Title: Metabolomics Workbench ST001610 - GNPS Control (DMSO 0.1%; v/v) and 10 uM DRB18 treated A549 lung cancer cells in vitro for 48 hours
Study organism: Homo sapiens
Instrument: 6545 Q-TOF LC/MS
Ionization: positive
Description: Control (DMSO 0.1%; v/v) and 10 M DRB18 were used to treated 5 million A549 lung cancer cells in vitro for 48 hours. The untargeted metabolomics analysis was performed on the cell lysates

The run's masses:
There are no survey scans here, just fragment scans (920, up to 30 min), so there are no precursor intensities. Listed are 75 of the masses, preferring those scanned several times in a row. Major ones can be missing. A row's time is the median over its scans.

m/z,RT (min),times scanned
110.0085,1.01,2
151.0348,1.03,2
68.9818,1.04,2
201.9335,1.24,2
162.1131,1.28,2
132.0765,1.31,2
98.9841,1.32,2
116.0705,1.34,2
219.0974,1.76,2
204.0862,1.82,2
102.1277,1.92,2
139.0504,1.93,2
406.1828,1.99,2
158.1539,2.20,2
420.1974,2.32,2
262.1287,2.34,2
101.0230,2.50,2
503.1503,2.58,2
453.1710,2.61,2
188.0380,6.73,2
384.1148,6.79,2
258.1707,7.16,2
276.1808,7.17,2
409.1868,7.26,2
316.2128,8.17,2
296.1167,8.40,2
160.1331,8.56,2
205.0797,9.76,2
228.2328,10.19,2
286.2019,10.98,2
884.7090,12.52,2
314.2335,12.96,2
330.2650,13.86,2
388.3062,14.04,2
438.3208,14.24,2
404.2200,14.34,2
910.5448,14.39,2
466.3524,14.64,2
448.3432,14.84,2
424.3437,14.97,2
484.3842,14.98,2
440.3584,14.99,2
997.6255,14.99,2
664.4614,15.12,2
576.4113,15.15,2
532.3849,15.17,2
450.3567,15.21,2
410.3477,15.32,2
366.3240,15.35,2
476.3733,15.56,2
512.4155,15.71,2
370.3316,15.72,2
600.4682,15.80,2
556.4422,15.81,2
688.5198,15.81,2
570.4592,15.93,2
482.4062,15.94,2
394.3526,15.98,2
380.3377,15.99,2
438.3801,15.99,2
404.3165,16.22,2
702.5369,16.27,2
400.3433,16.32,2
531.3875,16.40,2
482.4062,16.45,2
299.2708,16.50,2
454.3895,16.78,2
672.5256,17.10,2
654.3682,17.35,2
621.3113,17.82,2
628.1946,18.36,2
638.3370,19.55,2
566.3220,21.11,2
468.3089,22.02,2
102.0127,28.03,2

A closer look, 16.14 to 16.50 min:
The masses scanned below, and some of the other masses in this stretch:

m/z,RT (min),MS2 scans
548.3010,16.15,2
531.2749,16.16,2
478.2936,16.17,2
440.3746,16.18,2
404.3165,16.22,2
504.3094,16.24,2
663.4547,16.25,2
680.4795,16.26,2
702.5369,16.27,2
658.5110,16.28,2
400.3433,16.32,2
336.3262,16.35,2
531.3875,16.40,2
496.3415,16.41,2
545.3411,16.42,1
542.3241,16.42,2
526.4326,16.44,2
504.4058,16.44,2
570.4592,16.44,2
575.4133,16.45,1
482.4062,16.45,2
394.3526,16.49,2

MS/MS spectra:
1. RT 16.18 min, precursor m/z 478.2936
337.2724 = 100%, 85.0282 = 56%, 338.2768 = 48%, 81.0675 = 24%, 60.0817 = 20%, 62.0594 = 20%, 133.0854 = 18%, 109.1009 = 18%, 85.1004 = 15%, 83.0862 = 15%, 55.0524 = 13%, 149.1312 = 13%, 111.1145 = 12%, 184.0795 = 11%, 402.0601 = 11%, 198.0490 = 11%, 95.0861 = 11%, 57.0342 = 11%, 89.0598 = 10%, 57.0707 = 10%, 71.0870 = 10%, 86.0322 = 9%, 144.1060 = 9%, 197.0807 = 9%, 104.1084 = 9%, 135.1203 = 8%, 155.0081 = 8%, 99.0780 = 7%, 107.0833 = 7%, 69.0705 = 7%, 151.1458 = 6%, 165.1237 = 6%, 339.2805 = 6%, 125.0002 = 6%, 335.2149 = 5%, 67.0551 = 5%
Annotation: LPE 18:2, C23H44NO7P, [M+H]+; lysophosphatidylethanolamine by its class-specific fragments.
Peak assignments:
- 57.0342: C3H5O+
- 57.0707: C4H9+
- 62.0594: C2H8NO+
- 69.0705: C5H9+
- 83.0862: C6H11+
- 85.0282: C4H5O2+
- 85.1004: C6H13+
- 89.0598: C4H9O2+
- 95.0861: C7H11+
- 109.1009: C8H13+
- 133.0854: C6H13O3+
- 197.0807: C10H13O4+
- 337.2724: C21H37O3+

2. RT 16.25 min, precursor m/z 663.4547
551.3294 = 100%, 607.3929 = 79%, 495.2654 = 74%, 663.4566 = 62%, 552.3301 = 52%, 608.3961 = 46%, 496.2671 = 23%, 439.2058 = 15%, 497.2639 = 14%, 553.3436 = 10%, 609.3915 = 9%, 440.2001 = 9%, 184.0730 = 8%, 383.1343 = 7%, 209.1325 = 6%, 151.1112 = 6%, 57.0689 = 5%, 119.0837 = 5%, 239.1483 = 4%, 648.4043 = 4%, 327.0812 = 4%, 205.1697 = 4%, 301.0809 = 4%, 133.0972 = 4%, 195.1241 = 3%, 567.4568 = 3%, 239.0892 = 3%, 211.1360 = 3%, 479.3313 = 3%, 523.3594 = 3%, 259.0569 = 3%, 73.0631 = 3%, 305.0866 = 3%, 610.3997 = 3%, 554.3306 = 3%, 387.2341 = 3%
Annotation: Neutral formula C42H63O4P ([M+H]+); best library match Tris(2,4-di-tert-butylphenyl)phosphate, SMILES CC(C)(C)c1ccc(OP(=O)(Oc2ccc(C(C)(C)C)cc2C(C)(C)C)Oc2ccc(C(C)(C)C)cc2C(C)(C)C)c(C(C)(C)C)c1.
Peak assignments:
- 495.2654: C30H40O4P+
- 551.3294: C34H48O4P+
- 607.3929: C38H56O4P+ (loss of C4H8)
- 608.3961: C38H57O4P+•
- 663.4566: C42H64O4P+ (precursor)

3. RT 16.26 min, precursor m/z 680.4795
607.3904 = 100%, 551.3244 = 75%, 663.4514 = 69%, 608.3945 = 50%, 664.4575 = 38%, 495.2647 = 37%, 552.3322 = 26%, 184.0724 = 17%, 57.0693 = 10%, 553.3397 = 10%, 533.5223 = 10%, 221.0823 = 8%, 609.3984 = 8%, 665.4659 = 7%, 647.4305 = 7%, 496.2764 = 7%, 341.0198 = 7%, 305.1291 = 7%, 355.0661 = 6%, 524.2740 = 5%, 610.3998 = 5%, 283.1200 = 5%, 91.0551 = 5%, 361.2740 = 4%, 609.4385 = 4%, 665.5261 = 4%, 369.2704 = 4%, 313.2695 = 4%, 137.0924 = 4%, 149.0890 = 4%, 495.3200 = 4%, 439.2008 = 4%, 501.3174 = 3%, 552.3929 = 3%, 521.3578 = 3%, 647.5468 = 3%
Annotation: Elutes with scan 2, and the two masses fit one molecule, C42H63O4P, as [M+H]+ there and [M+NH4]+ here. [M+NH4]+ of C42H63O4P, probably Tris(2,4-di-tert-butylphenyl)phosphate, CC(C)(C)c1ccc(OP(=O)(Oc2ccc(C(C)(C)C)cc2C(C)(C)C)Oc2ccc(C(C)(C)C)cc2C(C)(C)C)c(C(C)(C)C)c1. A better scan would help confirm this. (p = 0.75).
Structure candidates for C42H63O4P [M+NH4]+, most likely first:
- Tris(2,4-di-tert-butylphenyl)phosphate, CC(C)(C)c1ccc(OP(=O)(Oc2ccc(C(C)(C)C)cc2C(C)(C)C)Oc2ccc(C(C)(C)C)cc2C(C)(C)C)c(C(C)(C)C)c1, p=0.75
- not listed, p=0.25
Peak assignments:
- 57.0693: C4H9+ (*C(C)(C)C)
- 184.0724: C5H15NO4P+
- 305.1291: C17H22O3P+
- 495.2647: C30H40O4P+
- 551.3244: C34H48O4P+
- 552.3322: C34H49O4P+•
- 607.3904: C38H56O4P+ (loss of C4H11N)
- 608.3945: C38H57O4P+•
- 610.3998: C37H57NO4P+ (loss of C5H10)
- 663.4514: C42H64O4P+ (loss of NH3)
- 664.4575: C42H65O4P+•

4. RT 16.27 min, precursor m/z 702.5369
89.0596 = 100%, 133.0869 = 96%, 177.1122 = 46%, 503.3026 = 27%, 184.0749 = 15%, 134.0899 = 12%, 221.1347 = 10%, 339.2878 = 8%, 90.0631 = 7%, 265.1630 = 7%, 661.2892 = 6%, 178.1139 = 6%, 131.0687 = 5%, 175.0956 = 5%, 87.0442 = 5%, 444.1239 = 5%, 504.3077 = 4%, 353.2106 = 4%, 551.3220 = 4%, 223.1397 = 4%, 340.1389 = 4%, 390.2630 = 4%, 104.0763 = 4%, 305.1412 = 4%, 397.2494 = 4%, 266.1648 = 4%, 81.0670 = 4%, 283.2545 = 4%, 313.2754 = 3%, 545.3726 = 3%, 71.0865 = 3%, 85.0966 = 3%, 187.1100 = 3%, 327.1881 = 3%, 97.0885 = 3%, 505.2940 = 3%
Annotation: Best ion formula, uncertain: C35H76NO12+. (p = 0.63).
Structure candidates for C35H72O12 [M+NH4]+, most likely first:
- CCCCCCCCCCCCCOCCOCCOCCOCCOCCOCCOCCOCCOCCOCCOCCO, p=0.26
- CCCCCCCCCCCC(C)OCCOCCOCCOCCOCCOCCOCCOCCOCCOCCOCCO (in silico), p=0.04
- not listed, p=0.70
Peak assignments:
- 87.0442: C4H7O2+
- 89.0596: C4H9O2+
- 175.0956: C8H15O4+
- 177.1122: C8H17O4+
- 184.0749: C12H10NO+
- 265.1630: C12H25O6+
- 339.2878: C21H39O3+
- 503.3026: C22H47O12+

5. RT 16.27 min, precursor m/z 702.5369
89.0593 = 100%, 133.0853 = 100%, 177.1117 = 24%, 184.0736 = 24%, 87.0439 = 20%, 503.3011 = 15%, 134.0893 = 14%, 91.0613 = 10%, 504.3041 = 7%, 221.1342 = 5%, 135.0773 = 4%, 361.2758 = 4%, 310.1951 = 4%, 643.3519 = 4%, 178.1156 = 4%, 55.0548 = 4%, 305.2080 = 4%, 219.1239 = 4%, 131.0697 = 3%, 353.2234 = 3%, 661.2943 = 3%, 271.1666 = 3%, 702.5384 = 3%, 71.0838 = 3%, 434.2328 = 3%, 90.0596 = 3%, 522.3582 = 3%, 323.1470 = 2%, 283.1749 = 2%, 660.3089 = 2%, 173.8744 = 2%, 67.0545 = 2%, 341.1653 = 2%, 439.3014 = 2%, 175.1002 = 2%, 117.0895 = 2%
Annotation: Likely formula C35H72O12 ([M+NH4]+, ion C35H76NO12+). (p = 0.82).
Structure candidates for C35H72O12 [M+NH4]+, most likely first:
- CCCCCCCCCCCCCOCCOCCOCCOCCOCCOCCOCCOCCOCCOCCOCCO, p=0.46
- CC(C)CCCCCCCCCCOCCOCCOCCOCCOCCOCCOCCOCCOCCOCCOCCO, p=0.04
- not listed, p=0.50
Peak assignments:
- 87.0439: C4H7O2+
- 89.0593: C4H9O2+
- 133.0853: C6H13O3+
- 177.1117: C8H17O4+
- 702.5384: C35H76NO12+ (precursor)

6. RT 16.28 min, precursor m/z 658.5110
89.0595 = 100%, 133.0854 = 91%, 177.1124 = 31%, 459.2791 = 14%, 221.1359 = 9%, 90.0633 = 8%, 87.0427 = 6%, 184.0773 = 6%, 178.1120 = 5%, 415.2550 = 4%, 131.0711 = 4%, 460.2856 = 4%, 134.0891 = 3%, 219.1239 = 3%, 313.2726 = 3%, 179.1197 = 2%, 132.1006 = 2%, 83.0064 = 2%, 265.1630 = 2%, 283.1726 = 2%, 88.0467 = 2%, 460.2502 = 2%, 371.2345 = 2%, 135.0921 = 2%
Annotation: Likely formula C33H68O11 ([M+NH4]+, ion C33H72NO11+). (p = 0.76).
Structure candidates for C33H68O11 [M+NH4]+, most likely first:
- C13-Alcohol-10-ethoxylate, CCCCCCCCCCCCCOCCOCCOCCOCCOCCOCCOCCOCCOCCOCCO, p=0.22
- CCCCCCCCCCCC(C)OCCOCCOCCOCCOCCOCCOCCOCCOCCOCCO, p=0.20
- CC(C)CCCCCCCCCCOCCOCCOCCOCCOCCOCCOCCOCCOCCOCCO, p=0.05
- not listed, p=0.53
Peak assignments:
- 89.0595: C4H9O2+
- 131.0711: C6H11O3+
- 133.0854: C6H13O3+
- 177.1124: C8H17O4+
- 415.2550: C18H39O10+
- 459.2791: C20H43O11+

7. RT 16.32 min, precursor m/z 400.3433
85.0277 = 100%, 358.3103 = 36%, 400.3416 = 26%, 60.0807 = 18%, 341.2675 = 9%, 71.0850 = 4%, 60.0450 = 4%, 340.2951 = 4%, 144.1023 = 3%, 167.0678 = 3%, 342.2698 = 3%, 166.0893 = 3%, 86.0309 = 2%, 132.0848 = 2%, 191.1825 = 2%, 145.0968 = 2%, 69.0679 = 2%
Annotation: acylcarnitine; CAR 16:0; C23H45NO4; [M+H]+.
Peak assignments:
- 60.0807: C3H10N+
- 71.0850: C5H11+
- 85.0277: C4H5O2+
- 341.2675: C20H37O4+ (loss of C3H9N)
- 400.3416: C23H46NO4+ (precursor)

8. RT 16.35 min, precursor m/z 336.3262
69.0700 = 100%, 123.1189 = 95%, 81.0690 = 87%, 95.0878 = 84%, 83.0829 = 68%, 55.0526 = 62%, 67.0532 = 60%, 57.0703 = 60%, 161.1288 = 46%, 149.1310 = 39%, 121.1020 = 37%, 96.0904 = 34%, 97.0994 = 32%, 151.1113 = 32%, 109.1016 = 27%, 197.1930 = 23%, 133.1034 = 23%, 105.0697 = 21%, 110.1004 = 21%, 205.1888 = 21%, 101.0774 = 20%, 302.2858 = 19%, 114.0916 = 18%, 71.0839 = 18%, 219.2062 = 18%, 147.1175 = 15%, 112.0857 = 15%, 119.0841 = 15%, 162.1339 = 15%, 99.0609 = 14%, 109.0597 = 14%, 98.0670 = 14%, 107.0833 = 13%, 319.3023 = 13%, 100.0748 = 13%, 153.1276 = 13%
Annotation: A weak lead: FA 22:2 amide, C22H41NO, [M+H]+. Much of the strong signal is not assigned to this ion.

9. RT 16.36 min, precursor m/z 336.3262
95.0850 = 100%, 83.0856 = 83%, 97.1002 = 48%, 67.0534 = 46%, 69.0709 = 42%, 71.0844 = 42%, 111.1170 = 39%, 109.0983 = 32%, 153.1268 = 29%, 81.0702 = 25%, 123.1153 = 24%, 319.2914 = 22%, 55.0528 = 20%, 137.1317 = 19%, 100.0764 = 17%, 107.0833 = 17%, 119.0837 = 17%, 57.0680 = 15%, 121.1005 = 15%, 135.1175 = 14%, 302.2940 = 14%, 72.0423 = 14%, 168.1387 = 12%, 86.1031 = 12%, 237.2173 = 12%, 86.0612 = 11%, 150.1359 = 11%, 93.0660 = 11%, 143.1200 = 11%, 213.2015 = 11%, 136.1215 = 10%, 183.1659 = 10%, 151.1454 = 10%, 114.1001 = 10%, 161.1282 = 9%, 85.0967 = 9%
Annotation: Ion formula C22H42NO+; adduct and structure open. (p = 0.97).
Peak assignments:
- 67.0534: C5H7+
- 81.0702: C6H9+
- 83.0856: C6H11+
- 95.0850: C7H11+
- 97.1002: C7H13+
- 100.0764: C5H10NO+
- 111.1170: C8H15+
- 121.1005: C9H13+
- 135.1175: C10H15+
- 137.1317: C10H17+
- 153.1268: C10H17O+
- 168.1387: C10H18NO+

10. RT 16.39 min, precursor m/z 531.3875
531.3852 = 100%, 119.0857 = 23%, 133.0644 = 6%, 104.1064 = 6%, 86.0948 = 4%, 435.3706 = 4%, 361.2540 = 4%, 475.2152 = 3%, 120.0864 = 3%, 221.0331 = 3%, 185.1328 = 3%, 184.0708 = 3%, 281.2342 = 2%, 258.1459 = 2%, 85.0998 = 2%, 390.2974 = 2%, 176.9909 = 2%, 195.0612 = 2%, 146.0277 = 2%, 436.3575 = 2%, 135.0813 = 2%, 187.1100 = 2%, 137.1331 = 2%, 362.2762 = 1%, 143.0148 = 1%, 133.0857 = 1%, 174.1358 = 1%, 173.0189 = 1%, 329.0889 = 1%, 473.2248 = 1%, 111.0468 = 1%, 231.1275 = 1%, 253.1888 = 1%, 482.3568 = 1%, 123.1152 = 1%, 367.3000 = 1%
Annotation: Fragments with one fitting formula: 137.1331 C10H17+, 119.0857 C9H11+, 104.1064 C5H14NO+. Possible markers: 104.1064 (choline).

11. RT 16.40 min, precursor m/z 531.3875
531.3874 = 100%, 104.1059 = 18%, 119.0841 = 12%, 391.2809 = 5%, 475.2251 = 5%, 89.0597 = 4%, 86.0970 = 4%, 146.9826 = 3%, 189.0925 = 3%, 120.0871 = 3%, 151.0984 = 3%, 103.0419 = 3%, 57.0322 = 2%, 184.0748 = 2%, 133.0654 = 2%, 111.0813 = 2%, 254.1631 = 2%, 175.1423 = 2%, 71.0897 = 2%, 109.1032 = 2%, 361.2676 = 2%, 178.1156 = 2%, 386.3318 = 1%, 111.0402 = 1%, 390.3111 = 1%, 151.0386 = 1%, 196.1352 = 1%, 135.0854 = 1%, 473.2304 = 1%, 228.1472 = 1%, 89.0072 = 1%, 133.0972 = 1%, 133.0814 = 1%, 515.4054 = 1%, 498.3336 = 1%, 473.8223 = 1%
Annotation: Fragments with one fitting formula: 104.1059 C5H14NO+, 89.0597 C4H9O2+, 86.0970 C5H12N+. Possible markers: 104.1059 (choline), 89.0597 (polyethylene glycol unit).

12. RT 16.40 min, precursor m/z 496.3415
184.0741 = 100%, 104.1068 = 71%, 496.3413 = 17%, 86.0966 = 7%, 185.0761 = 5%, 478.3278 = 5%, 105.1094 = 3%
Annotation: [M+H]+ of LPC 16:0, C24H50NO7P (rule-based lipid annotation).
Peak assignments:
- 86.0966: C5H12N+
- 104.1068: C5H14NO+
- 184.0741: C5H15NO4P+
- 478.3278: C24H49NO6P+ (loss of H2O)
- 496.3413: C24H51NO7P+ (precursor)

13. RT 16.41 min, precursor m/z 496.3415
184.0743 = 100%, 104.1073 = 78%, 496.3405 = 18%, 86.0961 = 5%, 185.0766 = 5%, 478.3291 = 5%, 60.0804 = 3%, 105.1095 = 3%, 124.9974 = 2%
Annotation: LPC 16:0, C24H50NO7P, [M+H]+; lysophosphatidylcholine by its class-specific fragments. Branching and the place of the chain on the backbone are not determined.
Peak assignments:
- 86.0961: C5H12N+
- 104.1073: C5H14NO+
- 478.3291: C24H49NO6P+ (loss of H2O)
- 496.3405: C24H51NO7P+ (precursor)

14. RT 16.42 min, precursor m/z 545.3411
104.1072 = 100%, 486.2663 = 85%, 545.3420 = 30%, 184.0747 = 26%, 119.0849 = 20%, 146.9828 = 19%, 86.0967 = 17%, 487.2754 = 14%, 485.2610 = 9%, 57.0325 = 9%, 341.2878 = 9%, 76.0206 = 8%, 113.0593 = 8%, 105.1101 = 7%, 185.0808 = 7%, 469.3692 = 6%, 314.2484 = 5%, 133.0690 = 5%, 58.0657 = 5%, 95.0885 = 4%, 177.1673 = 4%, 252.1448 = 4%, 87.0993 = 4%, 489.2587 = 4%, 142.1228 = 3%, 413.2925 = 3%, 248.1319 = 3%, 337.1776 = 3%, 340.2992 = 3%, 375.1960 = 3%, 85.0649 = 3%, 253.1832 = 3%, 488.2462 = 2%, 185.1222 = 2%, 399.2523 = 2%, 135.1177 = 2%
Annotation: Probably LPC 18:1, C26H52NO7P, as [M+Na]+. The selected precursor is its M+1 isotope peak. (p = 0.81)

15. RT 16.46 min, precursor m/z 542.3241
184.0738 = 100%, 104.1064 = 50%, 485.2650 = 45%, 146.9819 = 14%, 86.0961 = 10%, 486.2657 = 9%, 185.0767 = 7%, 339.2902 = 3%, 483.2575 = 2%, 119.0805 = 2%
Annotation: Probably LPC 20:5, C28H48NO7P, as [M+H]+. (p = 0.78).
Peak assignments:
- 86.0961: C5H12N+
- 104.1064: C5H14NO+
- 184.0738: C5H15NO4P+
- 485.2650: C25H42O7P+ (loss of C3H7N)

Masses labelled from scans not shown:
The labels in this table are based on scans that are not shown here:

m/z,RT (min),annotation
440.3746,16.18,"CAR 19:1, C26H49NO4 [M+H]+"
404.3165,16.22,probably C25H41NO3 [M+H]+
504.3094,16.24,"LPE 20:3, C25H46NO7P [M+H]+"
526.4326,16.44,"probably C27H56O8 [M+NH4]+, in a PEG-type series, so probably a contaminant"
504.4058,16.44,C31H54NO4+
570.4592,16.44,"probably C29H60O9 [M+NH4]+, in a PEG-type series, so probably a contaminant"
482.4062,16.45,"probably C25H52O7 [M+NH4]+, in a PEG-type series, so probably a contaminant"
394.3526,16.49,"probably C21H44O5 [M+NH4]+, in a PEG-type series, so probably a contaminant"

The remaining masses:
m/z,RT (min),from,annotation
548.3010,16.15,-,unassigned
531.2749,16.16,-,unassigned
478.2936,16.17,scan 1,"LPE 18:2, C23H44NO7P [M+H]+"
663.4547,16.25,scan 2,"putatively Tris(2,4-di-tert-butylphenyl)phosphate, C42H63O4P [M+H]+, usually a lab contaminant"
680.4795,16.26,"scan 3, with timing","probably [M+NH4]+ of the molecule that gives 663.4547 (putatively Tris(2,4-di-tert-butylphenyl)phosphate), usually a lab contaminant"
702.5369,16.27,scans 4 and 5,probably C35H72O12 [M+NH4]+
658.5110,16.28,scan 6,probably C33H68O11 [M+NH4]+
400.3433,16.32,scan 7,"CAR 16:0, C23H45NO4 [M+H]+"
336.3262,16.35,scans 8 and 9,"tentatively FA 22:2 amide, C22H41NO [M+H]+ (the spectrum may be mixed), usually a lab contaminant"
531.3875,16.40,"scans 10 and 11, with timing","probably [M+Na]+ of the molecule that gives 526.4326 (C27H56O8), in a PEG-type series, so probably a contaminant"
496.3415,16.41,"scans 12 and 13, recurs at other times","LPC 16:0, C24H50NO7P [M+H]+ (perhaps background, or a peak's tail)"
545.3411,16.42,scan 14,perhaps an isotope peak of C26H52NNaO7P+
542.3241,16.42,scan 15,"likely LPC 20:5, C28H48NO7P [M+H]+"
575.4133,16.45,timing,"probably [M+Na]+ of the molecule that gives 570.4592 (C29H60O9), in a PEG-type series, so probably a contaminant"

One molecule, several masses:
- At 16.25 min, 2 masses probably come from one molecule, putatively Tris(2,4-di-tert-butylphenyl)phosphate (C42H63O4P), usually a lab contaminant: 663.4547 [M+H]+ and 680.4795 [M+NH4]+.
- At 16.44 min, 2 masses probably come from one molecule, C27H56O8, in a PEG-type series, so probably a contaminant: 526.4326 [M+NH4]+ and 531.3875 [M+Na]+.
- At 16.44 min, 2 masses probably come from one molecule, C29H60O9, in a PEG-type series, so probably a contaminant: 570.4592 [M+NH4]+ and 575.4133 [M+Na]+.